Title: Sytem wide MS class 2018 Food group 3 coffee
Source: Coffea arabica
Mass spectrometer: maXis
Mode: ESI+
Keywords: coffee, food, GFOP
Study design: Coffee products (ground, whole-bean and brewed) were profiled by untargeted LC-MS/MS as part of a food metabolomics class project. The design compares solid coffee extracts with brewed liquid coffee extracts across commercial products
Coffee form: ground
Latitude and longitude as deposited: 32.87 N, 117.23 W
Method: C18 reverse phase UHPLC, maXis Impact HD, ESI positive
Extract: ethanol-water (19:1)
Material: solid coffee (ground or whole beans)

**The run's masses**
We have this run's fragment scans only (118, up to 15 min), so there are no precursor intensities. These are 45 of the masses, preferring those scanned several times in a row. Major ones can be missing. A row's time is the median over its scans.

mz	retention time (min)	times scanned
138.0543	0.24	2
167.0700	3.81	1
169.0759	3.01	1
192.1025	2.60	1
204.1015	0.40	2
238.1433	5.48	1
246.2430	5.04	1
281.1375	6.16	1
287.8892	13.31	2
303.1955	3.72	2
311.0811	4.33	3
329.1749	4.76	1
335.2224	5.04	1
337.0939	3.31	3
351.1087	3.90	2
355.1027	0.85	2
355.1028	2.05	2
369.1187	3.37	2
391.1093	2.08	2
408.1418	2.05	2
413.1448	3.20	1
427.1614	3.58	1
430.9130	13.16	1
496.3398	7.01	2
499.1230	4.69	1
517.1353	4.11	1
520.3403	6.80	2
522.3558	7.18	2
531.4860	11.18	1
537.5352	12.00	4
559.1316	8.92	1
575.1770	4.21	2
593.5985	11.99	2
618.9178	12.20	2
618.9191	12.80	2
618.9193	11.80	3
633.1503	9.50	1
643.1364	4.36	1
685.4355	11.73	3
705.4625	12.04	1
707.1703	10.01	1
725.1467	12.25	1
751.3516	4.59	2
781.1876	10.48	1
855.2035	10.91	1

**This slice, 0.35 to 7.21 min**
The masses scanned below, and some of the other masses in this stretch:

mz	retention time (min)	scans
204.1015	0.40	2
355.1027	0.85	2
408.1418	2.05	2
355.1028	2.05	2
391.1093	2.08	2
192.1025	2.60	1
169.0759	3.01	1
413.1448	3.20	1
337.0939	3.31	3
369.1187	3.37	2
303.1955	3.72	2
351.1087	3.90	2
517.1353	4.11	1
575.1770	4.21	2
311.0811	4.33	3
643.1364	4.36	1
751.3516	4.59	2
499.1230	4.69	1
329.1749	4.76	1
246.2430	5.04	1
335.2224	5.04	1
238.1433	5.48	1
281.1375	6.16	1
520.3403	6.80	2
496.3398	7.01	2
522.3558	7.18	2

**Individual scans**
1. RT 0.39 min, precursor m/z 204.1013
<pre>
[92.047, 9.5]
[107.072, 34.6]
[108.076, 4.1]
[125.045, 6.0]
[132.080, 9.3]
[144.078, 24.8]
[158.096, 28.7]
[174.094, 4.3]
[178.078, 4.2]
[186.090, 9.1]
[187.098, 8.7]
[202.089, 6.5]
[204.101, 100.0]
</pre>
Composition C12H14NO2+; not identified further.
Peak formulas, by exact mass:
  204.101 C12H14NO2+ (precursor)
  186.090 C12H12NO+ (loss of H2O)
  158.096 C11H12N+ (loss of CH2O2)
  132.080 C9H10N+ (loss of C3H4O2)

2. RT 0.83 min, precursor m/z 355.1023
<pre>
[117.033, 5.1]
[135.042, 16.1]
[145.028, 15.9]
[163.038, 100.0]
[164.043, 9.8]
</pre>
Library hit: Chlorogenic Acid; C16H18O9; [M+H]+; O=C(C=Cc1ccc(O)c(O)c1)OC1CC(O)(C(=O)O)CC(O)C1O. The isomer Cryptochlorogenic acid (O=C(C=Cc1ccc(O)c(O)c1)OC1C(O)CC(O)(C(=O)O)CC1O) fits about as well. (Organooxygen compounds).
Peak formulas, by exact mass:
  163.038 C9H7O3+ (loss of C7H12O6)
  145.028 C9H5O2+
  117.033 C8H5O+

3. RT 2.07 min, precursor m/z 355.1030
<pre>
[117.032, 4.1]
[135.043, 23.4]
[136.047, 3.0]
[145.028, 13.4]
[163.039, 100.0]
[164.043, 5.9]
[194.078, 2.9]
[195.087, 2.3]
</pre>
Chlorogenic Acid, C16H18O9, [M+H]+, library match (level 2). SMILES c1(O)cc(C=CC(=O)OC2CC(O)(C(=O)O)CC(O)C2O)ccc1O Could also be Cryptochlorogenic acid (O=C(C=Cc1ccc(O)c(O)c1)OC1C(O)CC(O)(C(=O)O)CC1O). Belongs to Organic oxygen compounds / Organooxygen compounds.
Peak formulas, by exact mass:
  163.039 C9H7O3+ (loss of C7H12O6)
  145.028 C9H5O2+
  135.043 C8H7O2+
  117.032 C8H5O+

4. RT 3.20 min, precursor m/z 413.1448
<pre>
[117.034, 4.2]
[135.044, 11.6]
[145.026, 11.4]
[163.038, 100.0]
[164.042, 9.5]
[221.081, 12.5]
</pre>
C19H25O10+; most likely C19H24O10 as [M+H]+. No structure assigned.
Peak formulas, by exact mass:
  221.081 C12H13O4+ (loss of C7H12O6)
  163.038 C9H7O3+
  135.044 C8H7O2+
  117.034 C8H5O+

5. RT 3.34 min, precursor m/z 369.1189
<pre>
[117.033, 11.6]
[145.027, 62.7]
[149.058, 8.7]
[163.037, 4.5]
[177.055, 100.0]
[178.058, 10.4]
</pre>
3-O-Feruloylquinic acid, COc1cc(C=CC(=O)OC2CC(O)(C(=O)O)CC(O)C2O)ccc1O or a close isomer (C17H20O9, [M+H]+). Likely class: Organooxygen compounds.
Candidates for C17H20O9 [M+H]+, with the chance of each:
  0.35 3-O-Feruloylquinic acid, COc1cc(C=CC(=O)OC2CC(O)(C(=O)O)CC(O)C2O)ccc1O
  0.08 COc1ccc(C=CC(=O)OC2CC(O)(C(=O)O)CC(O)C2O)cc1O
  0.04 4-Feruloylquinic acid, COc1cc(C=CC(=O)OC2C(O)CC(O)(C(=O)O)CC2O)ccc1O
  0.53 none of these
Peak formulas, by exact mass:
  177.055 C10H9O3+ (loss of C7H12O6)
  149.058 C9H9O2+
  145.027 C9H5O2+
  117.033 C8H5O+

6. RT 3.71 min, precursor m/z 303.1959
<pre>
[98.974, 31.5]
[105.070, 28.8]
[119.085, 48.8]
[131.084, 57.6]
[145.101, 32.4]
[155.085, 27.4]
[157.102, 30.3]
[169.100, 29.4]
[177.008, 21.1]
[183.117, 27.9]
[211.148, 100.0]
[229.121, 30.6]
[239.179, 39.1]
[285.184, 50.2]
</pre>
Composition C19H27O3+; not identified further.
Peak formulas, by exact mass:
  285.184 C19H25O2+ (loss of H2O)
  239.179 C18H23+ (loss of CH2O2 + H2O)
  229.121 C15H17O2+ (loss of C4H10O)
  211.148 C16H19+ (loss of C3H8O3)
  183.117 C14H15+ (loss of C5H12O3)
  169.100 C13H13+ (loss of C6H14O3)
  155.085 C12H11+ (loss of C7H16O3)
  145.101 C11H13+ (loss of C8H14O3)
  131.084 C10H11+ (loss of C9H16O3)
  119.085 C9H11+ (loss of C10H16O3)
  105.070 C8H9+ (loss of C11H18O3)

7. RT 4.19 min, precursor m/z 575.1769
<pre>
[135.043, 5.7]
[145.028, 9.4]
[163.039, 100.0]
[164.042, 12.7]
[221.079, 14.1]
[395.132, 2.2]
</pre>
Composition C28H31O13+; not identified further. Likely class: Organooxygen compounds.
Peak formulas, by exact mass:
  221.079 C12H13O4+
  163.039 C9H7O3+
  145.028 C9H5O2+
  135.043 C8H7O2+

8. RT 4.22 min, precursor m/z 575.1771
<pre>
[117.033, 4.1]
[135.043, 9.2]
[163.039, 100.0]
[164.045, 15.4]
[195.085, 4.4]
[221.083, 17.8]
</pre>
Composition C28H31O13+; not identified further. Likely class: Organooxygen compounds.
Peak formulas, by exact mass:
  195.085 C7H15O6+
  163.039 C9H7O3+
  135.043 C8H7O2+
  117.033 C8H5O+

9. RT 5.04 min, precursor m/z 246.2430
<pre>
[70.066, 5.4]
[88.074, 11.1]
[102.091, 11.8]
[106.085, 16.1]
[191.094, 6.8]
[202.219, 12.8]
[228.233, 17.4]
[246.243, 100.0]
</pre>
Composition C14H32NO2+; not identified further.
Peak formulas, by exact mass:
  246.243 C14H32NO2+ (precursor)
  228.233 C14H30NO+ (loss of H2O)

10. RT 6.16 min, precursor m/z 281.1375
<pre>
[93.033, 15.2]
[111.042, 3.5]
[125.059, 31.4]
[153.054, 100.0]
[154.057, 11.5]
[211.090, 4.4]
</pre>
C15H21O5+; most likely C15H20O5 as [M+H]+. No structure assigned.
Peak formulas, by exact mass:
  153.054 C8H9O3+ (loss of C7H12O2)
  125.059 C7H9O2+ (loss of C8H12O3)
  93.033 C6H5O+ (loss of C9H16O4)

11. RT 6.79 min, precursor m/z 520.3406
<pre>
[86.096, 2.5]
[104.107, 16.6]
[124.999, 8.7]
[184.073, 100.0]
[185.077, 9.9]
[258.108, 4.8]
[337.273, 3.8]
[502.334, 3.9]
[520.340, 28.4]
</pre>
Level 3: LPC 18:2 | C26H50NO7P | [M+H]+.
Peak formulas, by exact mass:
  520.340 C26H51NO7P+ (precursor)
  258.108 C8H21NO6P+
  184.073 C5H15NO4P+
  124.999 C2H6O4P+
  104.107 C5H14NO+

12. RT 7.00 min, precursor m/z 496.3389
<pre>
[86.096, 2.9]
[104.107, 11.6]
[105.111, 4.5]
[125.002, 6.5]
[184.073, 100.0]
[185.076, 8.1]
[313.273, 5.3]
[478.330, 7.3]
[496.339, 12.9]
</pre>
[M+H]+ of LPC 16:0, C24H50NO7P (rule-based lipid annotation).
Peak formulas, by exact mass:
  496.339 C24H51NO7P+ (precursor)
  478.330 C24H49NO6P+ (loss of H2O)
  313.273 C19H37O3+ (loss of C5H14NO4P)
  184.073 C5H15NO4P+
  104.107 C5H14NO+

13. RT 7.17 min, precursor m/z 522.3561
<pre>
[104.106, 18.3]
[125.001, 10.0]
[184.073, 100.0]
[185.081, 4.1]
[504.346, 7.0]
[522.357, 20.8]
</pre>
Lipid: LPC 18:1 (C26H52NO7P, [M+H]+).
Peak formulas, by exact mass:
  522.357 C26H53NO7P+ (precursor)
  504.346 C26H51NO6P+ (loss of H2O)
  185.081 C9H13O4+
  184.073 C5H15NO4P+
  104.106 C5H14NO+

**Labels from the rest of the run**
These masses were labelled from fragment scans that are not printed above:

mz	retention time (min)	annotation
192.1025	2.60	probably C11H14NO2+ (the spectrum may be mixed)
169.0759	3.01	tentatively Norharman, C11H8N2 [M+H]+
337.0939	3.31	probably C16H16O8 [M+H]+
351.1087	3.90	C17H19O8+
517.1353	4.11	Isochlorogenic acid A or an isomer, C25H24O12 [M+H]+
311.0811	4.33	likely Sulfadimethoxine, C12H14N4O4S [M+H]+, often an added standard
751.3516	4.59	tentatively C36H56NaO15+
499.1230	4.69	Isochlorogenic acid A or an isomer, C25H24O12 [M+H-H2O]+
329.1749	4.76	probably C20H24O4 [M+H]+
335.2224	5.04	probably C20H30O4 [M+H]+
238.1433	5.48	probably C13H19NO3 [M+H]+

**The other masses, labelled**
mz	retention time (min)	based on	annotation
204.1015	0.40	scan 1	C12H14NO2+
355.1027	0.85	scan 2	putatively Chlorogenic Acid or an isomer, C16H18O9 [M+H]+
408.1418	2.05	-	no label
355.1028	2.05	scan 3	putatively Chlorogenic Acid or an isomer, C16H18O9 [M+H]+
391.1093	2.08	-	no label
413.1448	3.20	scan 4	probably C19H24O10 [M+H]+
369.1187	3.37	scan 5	3-O-Feruloylquinic acid or an isomer, C17H20O9 [M+H]+
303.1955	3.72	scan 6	C19H27O3+
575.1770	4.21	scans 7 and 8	C28H31O13+
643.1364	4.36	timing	probably [2M+Na]+ of the molecule that gives 311.0811 (likely Sulfadimethoxine), often an added standard
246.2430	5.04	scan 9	C14H32NO2+
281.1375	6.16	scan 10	probably C15H20O5 [M+H]+
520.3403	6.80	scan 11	LPC 18:2, C26H50NO7P [M+H]+
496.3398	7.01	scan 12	LPC 16:0, C24H50NO7P [M+H]+
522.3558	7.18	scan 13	LPC 18:1, C26H52NO7P [M+H]+

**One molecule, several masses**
- At 4.33 min, 2 masses probably come from one molecule, likely Sulfadimethoxine (C12H14N4O4S), often an added standard: 311.0811 [M+H]+ and 643.1364 [2M+Na]+.